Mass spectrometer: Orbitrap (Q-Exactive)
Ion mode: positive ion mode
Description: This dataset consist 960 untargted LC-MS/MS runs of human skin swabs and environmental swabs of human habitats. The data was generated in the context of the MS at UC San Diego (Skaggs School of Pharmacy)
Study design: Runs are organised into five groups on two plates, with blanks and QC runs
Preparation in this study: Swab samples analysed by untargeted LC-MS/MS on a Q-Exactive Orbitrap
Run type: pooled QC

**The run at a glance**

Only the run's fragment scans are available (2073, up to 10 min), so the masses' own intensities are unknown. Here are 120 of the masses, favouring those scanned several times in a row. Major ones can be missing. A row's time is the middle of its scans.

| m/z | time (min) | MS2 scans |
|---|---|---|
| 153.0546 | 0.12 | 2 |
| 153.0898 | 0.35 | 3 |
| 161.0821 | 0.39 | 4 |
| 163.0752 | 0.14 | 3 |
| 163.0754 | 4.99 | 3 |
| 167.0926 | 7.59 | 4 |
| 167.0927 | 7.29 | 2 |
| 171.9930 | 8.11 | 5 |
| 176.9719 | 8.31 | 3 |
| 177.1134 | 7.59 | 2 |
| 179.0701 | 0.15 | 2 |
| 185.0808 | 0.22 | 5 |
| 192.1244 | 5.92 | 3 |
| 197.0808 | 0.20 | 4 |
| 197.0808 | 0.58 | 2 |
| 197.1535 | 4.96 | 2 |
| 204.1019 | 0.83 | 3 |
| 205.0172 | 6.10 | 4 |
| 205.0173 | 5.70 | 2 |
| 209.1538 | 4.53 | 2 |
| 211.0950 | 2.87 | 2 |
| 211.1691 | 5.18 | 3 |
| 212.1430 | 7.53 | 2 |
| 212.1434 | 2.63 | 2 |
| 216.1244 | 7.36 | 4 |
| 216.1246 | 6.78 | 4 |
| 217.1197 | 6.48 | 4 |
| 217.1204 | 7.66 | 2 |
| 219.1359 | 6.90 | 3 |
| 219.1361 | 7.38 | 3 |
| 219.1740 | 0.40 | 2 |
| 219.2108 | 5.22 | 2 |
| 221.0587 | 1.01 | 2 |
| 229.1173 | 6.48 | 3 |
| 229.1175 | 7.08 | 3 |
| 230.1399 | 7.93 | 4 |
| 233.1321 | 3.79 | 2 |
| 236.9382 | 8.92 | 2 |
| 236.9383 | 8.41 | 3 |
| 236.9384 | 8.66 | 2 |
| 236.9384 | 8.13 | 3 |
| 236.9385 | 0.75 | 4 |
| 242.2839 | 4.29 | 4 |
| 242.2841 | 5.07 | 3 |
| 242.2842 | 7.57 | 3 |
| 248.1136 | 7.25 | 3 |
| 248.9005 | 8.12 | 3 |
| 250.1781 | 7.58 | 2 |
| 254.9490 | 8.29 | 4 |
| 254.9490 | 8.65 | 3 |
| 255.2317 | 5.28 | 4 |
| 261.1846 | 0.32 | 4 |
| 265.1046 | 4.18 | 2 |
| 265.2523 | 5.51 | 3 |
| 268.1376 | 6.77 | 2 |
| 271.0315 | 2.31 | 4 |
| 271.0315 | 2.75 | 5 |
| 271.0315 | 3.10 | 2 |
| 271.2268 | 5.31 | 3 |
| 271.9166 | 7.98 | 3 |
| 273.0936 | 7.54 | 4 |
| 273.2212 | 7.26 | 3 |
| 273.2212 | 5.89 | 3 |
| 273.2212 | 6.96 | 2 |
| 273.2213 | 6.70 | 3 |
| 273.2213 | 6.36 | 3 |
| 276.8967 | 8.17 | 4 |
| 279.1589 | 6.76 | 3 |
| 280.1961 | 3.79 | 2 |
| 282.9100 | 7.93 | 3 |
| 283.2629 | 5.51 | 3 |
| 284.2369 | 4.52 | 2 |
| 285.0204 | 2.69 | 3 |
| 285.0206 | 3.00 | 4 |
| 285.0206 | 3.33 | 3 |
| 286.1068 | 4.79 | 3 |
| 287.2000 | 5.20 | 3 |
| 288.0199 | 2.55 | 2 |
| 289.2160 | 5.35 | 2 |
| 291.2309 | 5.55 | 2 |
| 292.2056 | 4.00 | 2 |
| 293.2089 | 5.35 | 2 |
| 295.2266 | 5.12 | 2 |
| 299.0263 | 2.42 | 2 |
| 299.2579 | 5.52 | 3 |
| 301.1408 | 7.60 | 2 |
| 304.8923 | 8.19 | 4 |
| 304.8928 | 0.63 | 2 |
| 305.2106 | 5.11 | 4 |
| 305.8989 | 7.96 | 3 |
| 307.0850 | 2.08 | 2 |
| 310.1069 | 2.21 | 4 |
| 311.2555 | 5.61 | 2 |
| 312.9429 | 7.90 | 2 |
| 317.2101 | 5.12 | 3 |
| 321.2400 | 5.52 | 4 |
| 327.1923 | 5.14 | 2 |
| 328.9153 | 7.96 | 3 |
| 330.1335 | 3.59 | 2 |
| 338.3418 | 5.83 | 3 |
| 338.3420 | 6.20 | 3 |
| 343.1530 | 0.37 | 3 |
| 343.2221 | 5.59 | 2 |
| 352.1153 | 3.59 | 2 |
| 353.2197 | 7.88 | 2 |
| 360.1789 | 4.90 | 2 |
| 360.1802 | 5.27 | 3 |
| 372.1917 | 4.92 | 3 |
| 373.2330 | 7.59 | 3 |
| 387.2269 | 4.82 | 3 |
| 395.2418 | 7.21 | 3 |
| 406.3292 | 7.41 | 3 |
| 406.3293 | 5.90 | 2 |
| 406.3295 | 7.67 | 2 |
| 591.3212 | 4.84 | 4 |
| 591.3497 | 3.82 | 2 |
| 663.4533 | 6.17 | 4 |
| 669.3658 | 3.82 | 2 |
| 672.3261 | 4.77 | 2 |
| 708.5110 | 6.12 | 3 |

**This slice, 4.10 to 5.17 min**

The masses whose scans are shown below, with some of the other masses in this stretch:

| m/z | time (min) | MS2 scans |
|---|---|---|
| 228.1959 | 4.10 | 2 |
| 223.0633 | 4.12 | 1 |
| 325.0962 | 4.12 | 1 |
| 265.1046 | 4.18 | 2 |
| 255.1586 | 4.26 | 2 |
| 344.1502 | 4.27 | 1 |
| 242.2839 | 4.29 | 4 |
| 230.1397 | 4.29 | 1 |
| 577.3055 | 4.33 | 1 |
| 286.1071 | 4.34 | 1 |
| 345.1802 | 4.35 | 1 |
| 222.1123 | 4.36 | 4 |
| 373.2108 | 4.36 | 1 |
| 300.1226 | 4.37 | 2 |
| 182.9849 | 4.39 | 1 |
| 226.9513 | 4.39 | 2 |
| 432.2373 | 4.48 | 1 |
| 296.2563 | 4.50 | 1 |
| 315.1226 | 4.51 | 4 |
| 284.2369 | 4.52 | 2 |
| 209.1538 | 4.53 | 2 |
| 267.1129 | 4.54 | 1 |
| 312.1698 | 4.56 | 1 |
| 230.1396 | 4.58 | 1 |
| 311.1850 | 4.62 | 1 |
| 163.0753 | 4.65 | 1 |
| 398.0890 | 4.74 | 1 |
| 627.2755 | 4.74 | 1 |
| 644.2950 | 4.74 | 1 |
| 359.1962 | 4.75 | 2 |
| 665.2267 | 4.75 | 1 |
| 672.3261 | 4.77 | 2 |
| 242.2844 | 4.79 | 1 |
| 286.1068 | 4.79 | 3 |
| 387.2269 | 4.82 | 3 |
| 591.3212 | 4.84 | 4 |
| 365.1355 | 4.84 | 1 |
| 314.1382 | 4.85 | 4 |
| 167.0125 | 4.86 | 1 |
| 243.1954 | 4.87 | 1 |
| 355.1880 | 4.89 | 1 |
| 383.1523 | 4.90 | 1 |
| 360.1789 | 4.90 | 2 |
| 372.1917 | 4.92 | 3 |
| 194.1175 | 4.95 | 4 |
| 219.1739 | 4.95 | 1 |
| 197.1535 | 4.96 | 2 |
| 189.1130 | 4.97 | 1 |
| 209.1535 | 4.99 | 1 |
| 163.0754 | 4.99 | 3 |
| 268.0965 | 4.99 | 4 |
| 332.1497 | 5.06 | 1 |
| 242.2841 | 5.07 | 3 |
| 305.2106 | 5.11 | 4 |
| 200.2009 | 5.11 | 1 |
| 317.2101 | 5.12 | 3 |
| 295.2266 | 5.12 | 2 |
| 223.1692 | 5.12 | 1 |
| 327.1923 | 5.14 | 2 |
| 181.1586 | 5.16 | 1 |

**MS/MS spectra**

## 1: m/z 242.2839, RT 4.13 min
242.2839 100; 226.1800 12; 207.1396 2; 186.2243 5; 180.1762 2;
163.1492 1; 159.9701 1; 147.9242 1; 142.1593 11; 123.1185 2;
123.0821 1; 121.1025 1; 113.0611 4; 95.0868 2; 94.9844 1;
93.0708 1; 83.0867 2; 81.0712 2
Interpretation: Ion formula C16H36N+; adduct and structure open.

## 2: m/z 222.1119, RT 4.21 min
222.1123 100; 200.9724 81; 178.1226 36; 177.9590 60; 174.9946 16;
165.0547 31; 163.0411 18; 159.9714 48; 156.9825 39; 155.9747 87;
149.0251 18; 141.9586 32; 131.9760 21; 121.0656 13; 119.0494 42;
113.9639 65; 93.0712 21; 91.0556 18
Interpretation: Ion formula C12H16NO3+; adduct and structure open. This scan alone may not settle the call. Much of the strong signal is not assigned to this ion.

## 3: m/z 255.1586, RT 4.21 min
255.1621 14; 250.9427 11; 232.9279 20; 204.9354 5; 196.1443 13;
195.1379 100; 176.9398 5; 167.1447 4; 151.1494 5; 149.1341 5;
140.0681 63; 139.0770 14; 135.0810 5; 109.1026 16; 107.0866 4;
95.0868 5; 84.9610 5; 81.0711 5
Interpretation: C14H23O4+; most likely C14H22O4 as [M+H]+. No structure assigned.

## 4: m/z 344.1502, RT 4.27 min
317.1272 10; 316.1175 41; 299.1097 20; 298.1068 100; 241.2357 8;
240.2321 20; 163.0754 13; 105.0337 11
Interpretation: Best ion formula, uncertain: C19H22NO5+.

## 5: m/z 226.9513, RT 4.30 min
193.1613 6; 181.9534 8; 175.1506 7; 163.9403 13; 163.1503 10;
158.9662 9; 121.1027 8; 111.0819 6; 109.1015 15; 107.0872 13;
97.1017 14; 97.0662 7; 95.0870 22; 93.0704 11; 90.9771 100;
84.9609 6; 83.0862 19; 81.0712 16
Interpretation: Reads as salt cluster ion.

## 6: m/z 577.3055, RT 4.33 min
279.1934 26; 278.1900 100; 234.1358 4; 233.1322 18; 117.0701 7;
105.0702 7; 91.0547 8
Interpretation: Low-mass fragments fit 117.0701 C9H9+, 105.0702 C8H9+, 91.0547 C7H7+. No confident formula. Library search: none.

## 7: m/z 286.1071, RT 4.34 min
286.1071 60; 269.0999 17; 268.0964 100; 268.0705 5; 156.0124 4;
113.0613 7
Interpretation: Likely Coumarin 343, O=C(O)c1cc2cc3c4c(c2oc1=O)CCCN4CCC3 (C16H15NO4, [M+H]+). Class: Coumarins and derivatives.
Peak formulas, by exact mass:
- 268.0964: C16H14NO3+ loss of H2O
- 286.1071: precursor
Chance of each structure for C16H15NO4 [M+H]+:
- Coumarin 343, O=C(O)c1cc2cc3c4c(c2oc1=O)CCCN4CCC3 0.75
- other 0.25

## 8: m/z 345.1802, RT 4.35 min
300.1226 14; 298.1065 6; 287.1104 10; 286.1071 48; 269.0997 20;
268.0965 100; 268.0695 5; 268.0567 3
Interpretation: Best ion formula, uncertain: C19H25N2O4+.
Peak formulas, by exact mass:
- 268.0965: C16H14NO3+
- 286.1071: C16H16NO4+ loss of C3H9N
- 300.1226: C17H18NO4+ loss of C2H7N
Chance of each structure for C19H21NO4 [M+NH4]+:
- CCCOC(=O)c1cccc(N2C(=O)C3C4CCC(C4)C3C2=O)c1 0.12
- CC(C)OC(=O)c1cccc(N2C(=O)C3C4CCC(C4)C3C2=O)c1 0.08
- CC(C)OC(=O)c1cc2cc3c4c(c2oc1=O)CCCN4CCC3 0.04
- other 0.76

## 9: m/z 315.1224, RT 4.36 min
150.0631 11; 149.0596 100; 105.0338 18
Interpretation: Likely Diethylene glycol dibenzoate, O=C(OCCOCCOC(=O)c1ccccc1)c1ccccc1 or a close isomer (C18H18O5, [M+H]+).
Peak formulas, by exact mass:
- 105.0338: C7H5O+
- 149.0596: C9H9O2+ loss of C9H10O3
Chance of each structure for C18H18O5 [M+H]+:
- Diethylene glycol dibenzoate, O=C(OCCOCCOC(=O)c1ccccc1)c1ccccc1 0.42
- other 0.58

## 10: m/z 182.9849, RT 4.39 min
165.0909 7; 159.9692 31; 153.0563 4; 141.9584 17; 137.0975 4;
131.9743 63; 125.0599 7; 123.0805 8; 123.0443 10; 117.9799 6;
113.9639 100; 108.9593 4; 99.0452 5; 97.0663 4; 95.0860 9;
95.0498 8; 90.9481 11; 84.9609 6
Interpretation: Reads as inorganic or metal-containing ion.

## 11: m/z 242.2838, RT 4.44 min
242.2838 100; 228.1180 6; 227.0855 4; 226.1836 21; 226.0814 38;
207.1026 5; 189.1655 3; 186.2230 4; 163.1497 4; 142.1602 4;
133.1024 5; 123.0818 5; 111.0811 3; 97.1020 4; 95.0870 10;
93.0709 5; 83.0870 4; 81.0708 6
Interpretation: Ion formula C16H36N+; adduct and structure open. This scan alone may not settle the call.

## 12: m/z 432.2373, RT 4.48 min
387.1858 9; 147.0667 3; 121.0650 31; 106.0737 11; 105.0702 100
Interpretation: Low-mass fragments fit 121.0650 C8H9O+, 105.0702 C8H9+. No confident formula. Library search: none.

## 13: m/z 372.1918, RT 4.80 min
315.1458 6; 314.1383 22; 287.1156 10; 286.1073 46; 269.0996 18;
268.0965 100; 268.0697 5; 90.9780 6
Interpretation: Tentative formulas, best first: C20H26N3O4+, score 0.74. The first would be C20H25N3O4 as [M+H]+. If C20H26N3O4+: assigned ions: 314.1383 C18H20NO4+, 286.1073 C16H16NO4+, 268.0965 C16H14NO3+. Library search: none.

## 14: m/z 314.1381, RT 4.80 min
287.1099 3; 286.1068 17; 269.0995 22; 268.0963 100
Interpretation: Ion formula C18H20NO4+; adduct and structure open.

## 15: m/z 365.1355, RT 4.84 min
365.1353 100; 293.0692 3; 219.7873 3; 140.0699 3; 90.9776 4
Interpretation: Ion formula C20H22NaO5+; adduct and structure open. Another ion of the same compound would help confirm this.

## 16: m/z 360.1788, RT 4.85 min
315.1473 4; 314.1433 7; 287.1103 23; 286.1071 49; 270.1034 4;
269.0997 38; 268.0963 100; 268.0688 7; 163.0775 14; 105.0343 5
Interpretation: Best ion formula, uncertain: C20H26NO5+. Much of the strong signal is not assigned to this ion.

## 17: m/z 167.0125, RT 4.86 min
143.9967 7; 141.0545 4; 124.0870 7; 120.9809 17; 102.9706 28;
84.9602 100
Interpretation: Reads as inorganic or metal-containing ion.

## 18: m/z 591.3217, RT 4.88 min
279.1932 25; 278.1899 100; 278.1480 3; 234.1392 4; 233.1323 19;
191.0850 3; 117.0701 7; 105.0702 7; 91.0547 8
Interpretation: Best ion formula, uncertain: C38H43N2O4+.
Peak formulas, by exact mass:
- 91.0547: C7H7+
- 105.0702: C8H9+
- 117.0701: C9H9+
- 233.1323: C18H17+
- 278.1899: C20H24N+

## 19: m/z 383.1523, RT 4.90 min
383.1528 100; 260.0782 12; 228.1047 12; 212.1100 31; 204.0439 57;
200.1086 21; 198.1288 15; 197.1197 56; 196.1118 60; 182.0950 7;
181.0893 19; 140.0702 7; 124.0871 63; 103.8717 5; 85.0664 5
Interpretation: C20H23N4O2S+; most likely C20H22N4O2S as [M+H]+. No structure assigned. Class: Benzene and substituted derivatives.
Peak formulas, by exact mass:
- 124.0871: C6H10N3+
- 140.0702: C7H10NO2+
- 197.1197: C14H15N+•
- 198.1288: C14H16N+ loss of C6H7N3O2S
- 212.1100: C11H18NOS+ loss of C9H5N3O
- 228.1047: C9H16N4OS+•
- 383.1528: precursor

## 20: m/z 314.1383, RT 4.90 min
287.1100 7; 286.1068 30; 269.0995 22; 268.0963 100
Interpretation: Ion formula C18H20NO4+; adduct and structure open.

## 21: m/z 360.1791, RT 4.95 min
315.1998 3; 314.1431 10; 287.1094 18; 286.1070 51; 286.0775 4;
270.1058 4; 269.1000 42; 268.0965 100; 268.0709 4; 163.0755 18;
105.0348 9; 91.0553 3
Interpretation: Best ion formula, uncertain: C20H26NO5+. Much of the strong signal is not assigned to this ion.

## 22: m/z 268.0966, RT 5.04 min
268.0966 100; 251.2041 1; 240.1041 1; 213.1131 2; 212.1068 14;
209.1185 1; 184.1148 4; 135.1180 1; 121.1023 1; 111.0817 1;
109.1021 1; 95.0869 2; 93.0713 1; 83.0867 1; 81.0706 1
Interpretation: Ion formula C16H14NO3+; adduct and structure open. This scan alone may not settle the call.
Peak formulas, by exact mass:
- 81.0706: C6H9+ loss of C10H5NO3
- 212.1068: C14H14NO+ loss of C2O2
- 268.0966: precursor

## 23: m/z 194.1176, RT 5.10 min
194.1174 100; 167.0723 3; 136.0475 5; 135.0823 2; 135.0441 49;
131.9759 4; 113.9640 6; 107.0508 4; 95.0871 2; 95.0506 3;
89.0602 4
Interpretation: Ion formula C11H16NO2+; adduct and structure open. This scan alone may not settle the call.
Peak formulas, by exact mass:
- 135.0441: C8H7O2+ loss of C3H9N
- 194.1174: precursor

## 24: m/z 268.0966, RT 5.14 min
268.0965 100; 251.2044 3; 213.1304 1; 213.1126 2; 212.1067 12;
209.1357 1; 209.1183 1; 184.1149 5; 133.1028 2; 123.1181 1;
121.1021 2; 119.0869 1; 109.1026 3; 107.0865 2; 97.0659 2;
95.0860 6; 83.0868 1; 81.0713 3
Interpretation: Best ion formula, uncertain: C16H14NO3+. This scan alone may not settle the call.

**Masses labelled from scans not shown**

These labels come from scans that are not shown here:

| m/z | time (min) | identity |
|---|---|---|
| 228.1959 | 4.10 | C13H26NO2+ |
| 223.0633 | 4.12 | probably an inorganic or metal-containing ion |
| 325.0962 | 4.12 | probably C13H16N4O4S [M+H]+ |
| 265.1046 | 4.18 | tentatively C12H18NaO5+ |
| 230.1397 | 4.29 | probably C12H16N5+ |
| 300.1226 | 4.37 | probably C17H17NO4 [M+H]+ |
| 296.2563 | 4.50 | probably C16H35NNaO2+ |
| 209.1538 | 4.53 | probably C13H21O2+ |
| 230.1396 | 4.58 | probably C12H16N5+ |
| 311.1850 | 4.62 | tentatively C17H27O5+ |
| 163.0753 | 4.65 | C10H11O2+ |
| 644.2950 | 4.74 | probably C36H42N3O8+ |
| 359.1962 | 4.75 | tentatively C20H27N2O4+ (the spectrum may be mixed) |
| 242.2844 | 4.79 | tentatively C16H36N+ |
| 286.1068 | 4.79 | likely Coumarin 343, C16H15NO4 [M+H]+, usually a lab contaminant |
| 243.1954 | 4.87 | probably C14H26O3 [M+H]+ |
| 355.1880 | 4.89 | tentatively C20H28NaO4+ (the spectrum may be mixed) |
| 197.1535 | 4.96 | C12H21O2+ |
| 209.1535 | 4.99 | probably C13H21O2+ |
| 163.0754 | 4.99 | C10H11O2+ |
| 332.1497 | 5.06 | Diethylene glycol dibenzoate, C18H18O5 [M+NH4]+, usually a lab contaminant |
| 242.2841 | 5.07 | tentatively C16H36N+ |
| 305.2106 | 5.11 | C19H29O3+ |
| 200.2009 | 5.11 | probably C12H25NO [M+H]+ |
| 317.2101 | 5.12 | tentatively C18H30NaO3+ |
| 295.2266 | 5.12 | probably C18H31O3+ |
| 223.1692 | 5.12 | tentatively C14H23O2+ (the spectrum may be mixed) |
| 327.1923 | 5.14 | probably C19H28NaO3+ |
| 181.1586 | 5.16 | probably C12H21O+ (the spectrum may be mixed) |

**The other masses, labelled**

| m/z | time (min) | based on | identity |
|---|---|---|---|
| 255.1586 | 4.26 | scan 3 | probably C14H22O4 [M+H]+ |
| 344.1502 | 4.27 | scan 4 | tentatively C19H22NO5+ |
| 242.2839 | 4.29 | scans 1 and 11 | probably C16H36N+ |
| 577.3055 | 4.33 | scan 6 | unlabelled |
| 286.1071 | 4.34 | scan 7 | likely Coumarin 343, C16H15NO4 [M+H]+, usually a lab contaminant |
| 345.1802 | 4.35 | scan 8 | tentatively C19H25N2O4+ |
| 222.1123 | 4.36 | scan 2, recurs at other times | probably C12H16NO3+ (the spectrum may be mixed) (perhaps background, or a peak's tail) |
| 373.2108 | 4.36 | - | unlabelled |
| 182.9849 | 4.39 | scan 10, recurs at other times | probably an inorganic or metal-containing ion (perhaps background, or a peak's tail) |
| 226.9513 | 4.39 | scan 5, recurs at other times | probably a salt cluster ion (perhaps background, or a peak's tail) |
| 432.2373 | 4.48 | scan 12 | unlabelled |
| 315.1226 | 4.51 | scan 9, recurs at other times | likely Diethylene glycol dibenzoate or an isomer, C18H18O5 [M+H]+, usually a lab contaminant (perhaps background, or a peak's tail) |
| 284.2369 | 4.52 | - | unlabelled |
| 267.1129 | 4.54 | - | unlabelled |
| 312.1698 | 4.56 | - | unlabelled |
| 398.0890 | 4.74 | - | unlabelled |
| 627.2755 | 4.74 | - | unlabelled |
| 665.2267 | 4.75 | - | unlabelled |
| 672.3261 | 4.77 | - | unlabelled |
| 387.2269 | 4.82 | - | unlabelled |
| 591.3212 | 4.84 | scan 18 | tentatively C38H43N2O4+ |
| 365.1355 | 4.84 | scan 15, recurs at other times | probably C20H22NaO5+ (perhaps background, or a peak's tail) |
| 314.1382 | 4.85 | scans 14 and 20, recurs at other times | probably C18H20NO4+ (perhaps background, or a peak's tail) |
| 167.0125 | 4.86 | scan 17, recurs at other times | probably an inorganic or metal-containing ion (perhaps background, or a peak's tail) |
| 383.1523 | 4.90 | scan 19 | probably C20H22N4O2S [M+H]+ |
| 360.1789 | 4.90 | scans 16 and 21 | tentatively C20H26NO5+ (the spectrum may be mixed) |
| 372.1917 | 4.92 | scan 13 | unlabelled |
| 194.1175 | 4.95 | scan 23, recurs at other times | probably C11H16NO2+ (perhaps background, or a peak's tail) |
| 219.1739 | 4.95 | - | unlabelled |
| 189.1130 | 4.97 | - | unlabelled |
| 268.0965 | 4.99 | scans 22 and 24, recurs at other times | probably C16H14NO3+ (perhaps background, or a peak's tail) |